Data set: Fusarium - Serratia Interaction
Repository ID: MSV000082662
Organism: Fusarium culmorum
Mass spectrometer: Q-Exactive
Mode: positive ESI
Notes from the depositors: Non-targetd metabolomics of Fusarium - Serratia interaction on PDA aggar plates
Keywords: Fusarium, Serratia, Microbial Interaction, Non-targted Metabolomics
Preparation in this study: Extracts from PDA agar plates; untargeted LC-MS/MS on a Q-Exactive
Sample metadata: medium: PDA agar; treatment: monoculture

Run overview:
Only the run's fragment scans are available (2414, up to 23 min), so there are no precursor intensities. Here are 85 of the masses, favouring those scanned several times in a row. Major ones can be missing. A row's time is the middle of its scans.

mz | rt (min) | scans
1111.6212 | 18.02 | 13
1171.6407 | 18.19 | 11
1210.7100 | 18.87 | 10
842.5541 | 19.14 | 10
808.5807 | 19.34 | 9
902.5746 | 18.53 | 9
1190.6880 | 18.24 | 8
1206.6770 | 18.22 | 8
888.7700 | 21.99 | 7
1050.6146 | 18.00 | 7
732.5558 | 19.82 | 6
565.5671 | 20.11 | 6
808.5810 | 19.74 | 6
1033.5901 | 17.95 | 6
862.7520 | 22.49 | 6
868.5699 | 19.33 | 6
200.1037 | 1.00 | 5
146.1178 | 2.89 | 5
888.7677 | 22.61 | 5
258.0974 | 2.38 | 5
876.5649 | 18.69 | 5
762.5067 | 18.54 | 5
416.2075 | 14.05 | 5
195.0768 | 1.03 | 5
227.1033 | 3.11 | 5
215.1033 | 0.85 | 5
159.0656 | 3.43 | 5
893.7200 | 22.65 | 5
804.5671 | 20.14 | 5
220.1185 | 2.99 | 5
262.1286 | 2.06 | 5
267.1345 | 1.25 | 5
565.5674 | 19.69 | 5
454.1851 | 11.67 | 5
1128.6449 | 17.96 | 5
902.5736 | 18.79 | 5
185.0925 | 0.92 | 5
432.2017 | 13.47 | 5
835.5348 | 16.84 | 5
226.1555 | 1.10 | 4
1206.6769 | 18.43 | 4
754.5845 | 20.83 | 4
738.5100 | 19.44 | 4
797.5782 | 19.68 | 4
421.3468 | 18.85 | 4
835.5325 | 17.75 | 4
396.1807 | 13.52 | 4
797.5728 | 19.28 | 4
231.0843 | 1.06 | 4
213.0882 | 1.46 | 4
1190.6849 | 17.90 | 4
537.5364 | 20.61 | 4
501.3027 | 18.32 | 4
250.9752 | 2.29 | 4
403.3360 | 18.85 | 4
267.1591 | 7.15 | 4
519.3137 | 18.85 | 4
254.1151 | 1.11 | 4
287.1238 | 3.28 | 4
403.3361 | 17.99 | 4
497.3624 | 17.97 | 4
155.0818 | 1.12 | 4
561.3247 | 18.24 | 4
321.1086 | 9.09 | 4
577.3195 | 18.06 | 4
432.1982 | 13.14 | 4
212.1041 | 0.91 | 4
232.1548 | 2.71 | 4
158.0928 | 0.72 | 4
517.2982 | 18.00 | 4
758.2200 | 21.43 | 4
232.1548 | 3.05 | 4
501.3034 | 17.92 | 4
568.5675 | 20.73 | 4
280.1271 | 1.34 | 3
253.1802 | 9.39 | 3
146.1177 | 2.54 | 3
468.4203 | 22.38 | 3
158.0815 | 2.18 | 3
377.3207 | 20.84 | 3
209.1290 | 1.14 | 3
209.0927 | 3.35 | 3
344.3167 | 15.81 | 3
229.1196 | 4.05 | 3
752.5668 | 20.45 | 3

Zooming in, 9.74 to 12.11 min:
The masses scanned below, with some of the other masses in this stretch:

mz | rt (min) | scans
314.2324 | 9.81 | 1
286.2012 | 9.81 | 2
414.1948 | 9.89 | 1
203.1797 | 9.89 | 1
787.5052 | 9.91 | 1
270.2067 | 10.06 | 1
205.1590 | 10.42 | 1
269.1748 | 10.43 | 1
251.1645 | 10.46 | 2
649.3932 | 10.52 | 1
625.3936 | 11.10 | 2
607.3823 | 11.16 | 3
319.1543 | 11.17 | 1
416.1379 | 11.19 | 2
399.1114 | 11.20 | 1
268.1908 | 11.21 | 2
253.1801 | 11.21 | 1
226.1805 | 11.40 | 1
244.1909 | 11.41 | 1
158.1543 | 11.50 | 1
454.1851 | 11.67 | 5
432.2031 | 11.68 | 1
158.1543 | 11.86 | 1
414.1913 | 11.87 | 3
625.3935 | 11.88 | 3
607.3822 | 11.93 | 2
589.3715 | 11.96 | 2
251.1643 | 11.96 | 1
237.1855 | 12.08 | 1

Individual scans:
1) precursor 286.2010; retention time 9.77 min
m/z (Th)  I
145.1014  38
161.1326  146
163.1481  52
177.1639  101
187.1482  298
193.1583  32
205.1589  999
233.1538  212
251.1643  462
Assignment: Ion C15H28NO4+, likely [M+NH4]+ of C15H24O4; structure open.
Peak assignments:
  251.1643 = C15H23O3+ (H2O + NH3 lost)
  233.1538 = C15H21O2+ (2 H2O + NH3 lost)
  205.1589 = C14H21O+
  187.1482 = C14H19+
  177.1639 = C13H21+
  163.1481 = C12H19+
  161.1326 = C12H17+

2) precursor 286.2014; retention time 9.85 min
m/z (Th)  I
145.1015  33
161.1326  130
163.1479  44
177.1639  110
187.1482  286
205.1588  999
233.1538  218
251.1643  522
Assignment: The ion is C15H28NO4+.
Peak assignments:
  251.1643 = C15H23O3+ (H2O + NH3 lost)
  233.1538 = C15H21O2+ (2 H2O + NH3 lost)
  205.1588 = C14H21O+
  187.1482 = C14H19+
  177.1639 = C13H21+
  163.1479 = C12H19+
  161.1326 = C12H17+

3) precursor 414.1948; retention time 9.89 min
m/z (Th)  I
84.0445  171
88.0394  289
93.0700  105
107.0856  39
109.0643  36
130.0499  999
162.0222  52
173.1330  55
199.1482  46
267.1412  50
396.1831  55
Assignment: The ion is C20H32NO6S+.
Peak assignments:
  396.1831 = C20H30NO5S+ (H2O lost)
  267.1412 = C15H23O2S+
  199.1482 = C15H19+
  173.1330 = C13H17+
  162.0222 = C5H8NO3S+
  130.0499 = C5H8NO3+
  93.0700 = C7H9+
  88.0394 = C3H6NO2+
  84.0445 = C4H6NO+

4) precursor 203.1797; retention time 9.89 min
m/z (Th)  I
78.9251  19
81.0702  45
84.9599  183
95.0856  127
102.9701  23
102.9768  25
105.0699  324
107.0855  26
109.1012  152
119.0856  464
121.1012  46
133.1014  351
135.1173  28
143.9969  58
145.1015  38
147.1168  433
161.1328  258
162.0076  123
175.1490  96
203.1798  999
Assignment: The ion is C15H23+.
Peak assignments:
  203.1798 = C15H23+ (precursor)
  175.1490 = C13H19+ (C2H4 lost)
  161.1328 = C12H17+ (C3H6 lost)
  147.1168 = C11H15+ (C4H8 lost)
  145.1015 = C11H13+ (C4H10 lost)
  135.1173 = C10H15+ (C5H8 lost)
  133.1014 = C10H13+ (C5H10 lost)
  121.1012 = C9H13+ (C6H10 lost)
  119.0856 = C9H11+ (C6H12 lost)
  109.1012 = C8H13+ (C7H10 lost)
  107.0855 = C8H11+ (C7H12 lost)
  105.0699 = C8H9+ (C7H14 lost)
  95.0856 = C7H11+
  81.0702 = C6H9+

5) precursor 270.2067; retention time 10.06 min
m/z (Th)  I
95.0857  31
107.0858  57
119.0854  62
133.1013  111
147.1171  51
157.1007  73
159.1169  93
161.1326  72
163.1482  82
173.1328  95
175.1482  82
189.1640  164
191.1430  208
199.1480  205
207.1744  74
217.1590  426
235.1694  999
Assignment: Ion C15H28NO3+, likely [M+NH4]+ of C15H24O3; structure open. Likely class: Prenol lipids.
Peak assignments:
  235.1694 = C15H23O2+ (H2O + NH3 lost)
  217.1590 = C15H21O+ (2 H2O + NH3 lost)
  207.1744 = C14H23O+ (CH5NO2 lost)
  199.1480 = C15H19+
  191.1430 = C13H19O+
  189.1640 = C14H21+
  175.1482 = C13H19+
  173.1328 = C13H17+
  163.1482 = C12H19+
  161.1326 = C12H17+
  159.1169 = C12H15+
  157.1007 = C12H13+
  147.1171 = C11H15+
  133.1013 = C10H13+
  119.0854 = C9H11+
  107.0858 = C8H11+

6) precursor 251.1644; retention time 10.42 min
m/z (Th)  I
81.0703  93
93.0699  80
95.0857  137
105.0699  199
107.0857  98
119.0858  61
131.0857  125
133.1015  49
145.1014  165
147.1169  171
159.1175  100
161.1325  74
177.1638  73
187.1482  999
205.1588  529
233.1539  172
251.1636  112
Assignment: Ion C15H23O3+, likely [M+H]+ of C15H22O3; structure open.
Peak assignments:
  251.1636 = C15H23O3+ (precursor)
  233.1539 = C15H21O2+ (H2O lost)
  205.1588 = C14H21O+ (CH2O2 lost)
  187.1482 = C14H19+ (CH2O2 + H2O lost)
  177.1638 = C13H21+ (C2H2O3 lost)
  161.1325 = C12H17+ (C3H6O3 lost)
  159.1175 = C12H15+ (C3H8O3 lost)
  147.1169 = C11H15+
  145.1014 = C11H13+
  133.1015 = C10H13+
  131.0857 = C10H11+
  119.0858 = C9H11+
  107.0857 = C8H11+
  105.0699 = C8H9+
  95.0857 = C7H11+
  93.0699 = C7H9+
  81.0703 = C6H9+

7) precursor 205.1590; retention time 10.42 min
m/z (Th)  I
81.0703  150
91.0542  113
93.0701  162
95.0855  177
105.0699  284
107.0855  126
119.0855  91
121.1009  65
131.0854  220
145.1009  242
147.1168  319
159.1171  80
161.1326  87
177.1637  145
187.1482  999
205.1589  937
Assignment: The ion is C14H21O+.
Peak assignments:
  205.1589 = C14H21O+ (precursor)
  187.1482 = C14H19+ (H2O lost)
  177.1637 = C13H21+ (CO lost)
  161.1326 = C12H17+ (C2H4O lost)
  159.1171 = C12H15+ (C2H6O lost)
  147.1168 = C11H15+ (C3H6O lost)
  145.1009 = C11H13+ (C3H8O lost)
  131.0854 = C10H11+ (C4H10O lost)
  121.1009 = C9H13+ (C5H8O lost)
  119.0855 = C9H11+ (C5H10O lost)
  107.0855 = C8H11+ (C6H10O lost)
  105.0699 = C8H9+
  95.0855 = C7H11+
  93.0701 = C7H9+
  91.0542 = C7H7+
  81.0703 = C6H9+

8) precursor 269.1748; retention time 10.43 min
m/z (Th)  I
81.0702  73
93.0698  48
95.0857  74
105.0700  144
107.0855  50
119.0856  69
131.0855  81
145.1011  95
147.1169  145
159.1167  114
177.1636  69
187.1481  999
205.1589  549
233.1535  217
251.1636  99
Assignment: Ion C15H25O4+, likely [M+H]+ of C15H24O4; structure open.
Peak assignments:
  251.1636 = C15H23O3+ (H2O lost)
  233.1535 = C15H21O2+ (2 H2O lost)
  205.1589 = C14H21O+ (CH2O2 + H2O lost)
  187.1481 = C14H19+
  177.1636 = C13H21+ (C2H4O4 lost)
  159.1167 = C12H15+
  147.1169 = C11H15+
  145.1011 = C11H13+
  131.0855 = C10H11+
  119.0856 = C9H11+
  107.0855 = C8H11+
  105.0700 = C8H9+
  95.0857 = C7H11+
  93.0698 = C7H9+
  81.0702 = C6H9+

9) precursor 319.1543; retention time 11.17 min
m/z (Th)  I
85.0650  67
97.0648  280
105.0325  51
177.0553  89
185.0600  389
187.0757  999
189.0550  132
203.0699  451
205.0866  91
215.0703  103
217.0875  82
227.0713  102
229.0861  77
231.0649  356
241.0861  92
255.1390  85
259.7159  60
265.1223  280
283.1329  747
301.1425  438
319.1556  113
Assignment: The ion is C18H23O5+.
Peak assignments:
  319.1556 = C18H23O5+ (precursor)
  301.1425 = C18H21O4+ (H2O lost)
  283.1329 = C18H19O3+ (2 H2O lost)
  265.1223 = C18H17O2+ (3 H2O lost)
  255.1390 = C17H19O2+ (CH2O2 + H2O lost)
  241.0861 = C15H13O3+
  231.0649 = C13H11O4+ (C5H12O lost)
  229.0861 = C14H13O3+ (C4H10O2 lost)
  215.0703 = C13H11O3+
  205.0866 = C12H13O3+
  203.0699 = C12H11O3+
  189.0550 = C11H9O3+
  187.0757 = C12H11O2+
  185.0600 = C12H9O2+
  177.0553 = C10H9O3+
  97.0648 = C6H9O+
  85.0650 = C5H9O+

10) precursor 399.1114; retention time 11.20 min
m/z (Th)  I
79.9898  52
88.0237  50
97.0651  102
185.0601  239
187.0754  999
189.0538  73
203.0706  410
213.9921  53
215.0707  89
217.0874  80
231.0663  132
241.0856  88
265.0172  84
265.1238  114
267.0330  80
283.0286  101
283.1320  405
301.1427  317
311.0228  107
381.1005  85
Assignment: The ion is C18H23O8S+. This ion alone may not settle the call.
Peak assignments:
  381.1005 = C18H21O7S+ (H2O lost)
  311.0228 = C13H11O7S+ (C5H12O lost)
  301.1427 = C18H21O4+ (H2O4S lost)
  283.0286 = C12H11O6S+
  267.0330 = C12H11O5S+
  265.0172 = C12H9O5S+
  241.0856 = C15H13O3+
  231.0663 = C13H11O4+
  215.0707 = C13H11O3+
  203.0706 = C12H11O3+
  187.0754 = C12H11O2+
  185.0601 = C12H9O2+
  97.0651 = C6H9O+

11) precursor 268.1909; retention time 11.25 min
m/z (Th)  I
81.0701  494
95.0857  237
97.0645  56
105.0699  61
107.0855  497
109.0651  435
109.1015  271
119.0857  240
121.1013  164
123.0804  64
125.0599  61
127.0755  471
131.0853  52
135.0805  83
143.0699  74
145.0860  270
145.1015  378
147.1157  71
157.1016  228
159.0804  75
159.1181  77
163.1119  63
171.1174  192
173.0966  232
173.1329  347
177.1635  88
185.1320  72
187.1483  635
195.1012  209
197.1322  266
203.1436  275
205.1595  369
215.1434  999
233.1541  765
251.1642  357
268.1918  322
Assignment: Ion C15H26NO3+, likely [M+NH4]+ of C15H22O3; structure open.
Peak assignments:
  268.1918 = C15H26NO3+ (precursor)
  251.1642 = C15H23O3+ (NH3 lost)
  233.1541 = C15H21O2+ (H2O + NH3 lost)
  215.1434 = C15H19O+ (2 H2O + NH3 lost)
  205.1595 = C14H21O+ (CH5NO2 lost)
  203.1436 = C14H19O+
  197.1322 = C15H17+
  195.1012 = C11H15O3+ (C4H11N lost)
  187.1483 = C14H19+
  185.1320 = C14H17+
  177.1635 = C13H21+ (C2H5NO3 lost)
  173.1329 = C13H17+
  173.0966 = C12H13O+
  171.1174 = C13H15+
  163.1119 = C11H15O+
  157.1016 = C12H13+
  145.1015 = C11H13+
  145.0860 = C7H13O3+
  143.0699 = C7H11O3+
  135.0805 = C9H11O+
  131.0853 = C10H11+
  127.0755 = C7H11O2+
  125.0599 = C7H9O2+
  123.0804 = C8H11O+
  121.1013 = C9H13+
  119.0857 = C9H11+
  109.1015 = C8H13+
  109.0651 = C7H9O+
  107.0855 = C8H11+
  105.0699 = C8H9+
  97.0645 = C6H9O+
  95.0857 = C7H11+
  81.0701 = C6H9+

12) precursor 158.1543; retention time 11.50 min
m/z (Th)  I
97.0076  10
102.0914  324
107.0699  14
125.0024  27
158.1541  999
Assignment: Ion C9H20NO+, likely [M+H]+ of C9H19NO; structure open.
Peak assignments:
  158.1541 = C9H20NO+ (precursor)
  102.0914 = C5H12NO+ (C4H8 lost)

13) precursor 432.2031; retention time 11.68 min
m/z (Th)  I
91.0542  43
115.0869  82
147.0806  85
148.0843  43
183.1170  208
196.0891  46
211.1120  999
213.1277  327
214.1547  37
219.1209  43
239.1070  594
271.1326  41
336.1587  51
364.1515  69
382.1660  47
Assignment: The ion is C23H30NO7+. Likely class: Prenol lipids.
Peak assignments:
  382.1660 = C22H24NO5+
  336.1587 = C21H22NO3+
  271.1326 = C17H19O3+
  239.1070 = C16H15O2+
  213.1277 = C15H17O+
  211.1120 = C15H15O+
  183.1170 = C14H15+
  147.0806 = C10H11O+
  91.0542 = C7H7+

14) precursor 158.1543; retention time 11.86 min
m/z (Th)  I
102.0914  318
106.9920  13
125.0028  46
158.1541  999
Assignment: Ion C9H20NO+, likely [M+H]+ of C9H19NO; structure open.
Peak assignments:
  158.1541 = C9H20NO+ (precursor)
  102.0914 = C5H12NO+ (C4H8 lost)

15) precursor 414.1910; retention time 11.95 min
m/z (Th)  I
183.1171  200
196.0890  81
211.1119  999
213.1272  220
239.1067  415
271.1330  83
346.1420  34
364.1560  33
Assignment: The ion is C23H28NO6+.
Peak assignments:
  271.1330 = C17H19O3+
  239.1067 = C16H15O2+
  213.1272 = C15H17O+
  211.1119 = C15H15O+
  183.1171 = C14H15+

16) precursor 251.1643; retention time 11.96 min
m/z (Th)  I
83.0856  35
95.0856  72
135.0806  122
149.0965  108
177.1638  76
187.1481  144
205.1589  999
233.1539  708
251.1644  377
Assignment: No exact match. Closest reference: Terrecyclic Acid, C=C1C(=O)CC2C3CCC(C(=O)O)C12CC3(C)C ([M+H]+ 249.1485), shifted by +2.0157 (+H2). (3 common, 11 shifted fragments) Formula C15H22O3, [M+H]+. The formula is firmer than the structure.
Peak assignments:
  251.1644 = C15H23O3+ (precursor)
  233.1539 = C15H21O2+ (H2O lost)
  205.1589 = C14H21O+ (CH2O2 lost)
  187.1481 = C14H19+ (CH2O2 + H2O lost)
  177.1638 = C13H21+ (C2H2O3 lost)
  149.0965 = C10H13O+
  135.0806 = C9H11O+
  95.0856 = C7H11+

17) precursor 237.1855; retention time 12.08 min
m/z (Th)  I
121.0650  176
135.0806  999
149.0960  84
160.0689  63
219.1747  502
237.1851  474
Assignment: The ion is C15H25O2+.
Peak assignments:
  237.1851 = C15H25O2+ (precursor)
  219.1747 = C15H23O+ (H2O lost)
  149.0960 = C10H13O+ (C5H12O lost)
  135.0806 = C9H11O+
  121.0650 = C8H9O+

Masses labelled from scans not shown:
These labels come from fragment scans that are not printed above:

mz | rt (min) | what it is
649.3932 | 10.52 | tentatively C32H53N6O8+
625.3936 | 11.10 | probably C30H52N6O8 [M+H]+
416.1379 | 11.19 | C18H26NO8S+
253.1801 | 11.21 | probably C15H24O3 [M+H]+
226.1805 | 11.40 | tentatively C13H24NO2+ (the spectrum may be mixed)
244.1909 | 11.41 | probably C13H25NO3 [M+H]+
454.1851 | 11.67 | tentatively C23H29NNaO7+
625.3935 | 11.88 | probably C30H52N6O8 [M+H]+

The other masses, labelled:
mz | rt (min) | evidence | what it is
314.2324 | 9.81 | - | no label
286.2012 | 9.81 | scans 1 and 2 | probably C15H24O4 [M+NH4]+
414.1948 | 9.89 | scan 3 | C20H32NO6S+
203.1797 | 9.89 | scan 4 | C15H23+
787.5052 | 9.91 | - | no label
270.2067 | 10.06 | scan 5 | probably C15H24O3 [M+NH4]+
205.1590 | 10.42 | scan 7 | C14H21O+
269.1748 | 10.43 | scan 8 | probably C15H24O4 [M+H]+
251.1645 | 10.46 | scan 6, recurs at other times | probably C15H22O3 [M+H]+ (perhaps background, or a peak's tail)
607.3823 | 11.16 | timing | probably [M+H-H2O]+ of the molecule that gives 625.3936 (C30H52N6O8)
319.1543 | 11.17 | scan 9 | C18H23O5+
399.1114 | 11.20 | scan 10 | probably C18H23O8S+
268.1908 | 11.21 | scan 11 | probably C15H22O3 [M+NH4]+
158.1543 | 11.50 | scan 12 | probably C9H19NO [M+H]+
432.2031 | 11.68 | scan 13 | C23H30NO7+
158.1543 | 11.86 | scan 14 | probably C9H19NO [M+H]+
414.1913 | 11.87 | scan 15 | C23H28NO6+
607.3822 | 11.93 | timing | probably [M+H-H2O]+ of the molecule that gives 625.3935 (C30H52N6O8)
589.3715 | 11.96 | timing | probably [M+H-2H2O]+ of the molecule that gives 625.3935 (C30H52N6O8)
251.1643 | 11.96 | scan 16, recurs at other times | probably C15H22O3 [M+H]+ (perhaps background, or a peak's tail)
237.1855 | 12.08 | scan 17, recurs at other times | C15H25O2+ (perhaps background, or a peak's tail)

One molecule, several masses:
- At 11.10 min, 2 masses probably come from one molecule, C30H52N6O8: 625.3936 [M+H]+ and 607.3823 [M+H-H2O]+.
- At 11.88 min, 3 masses probably come from one molecule, C30H52N6O8: 625.3935 [M+H]+, 607.3822 [M+H-H2O]+ and 589.3715 [M+H-2H2O]+.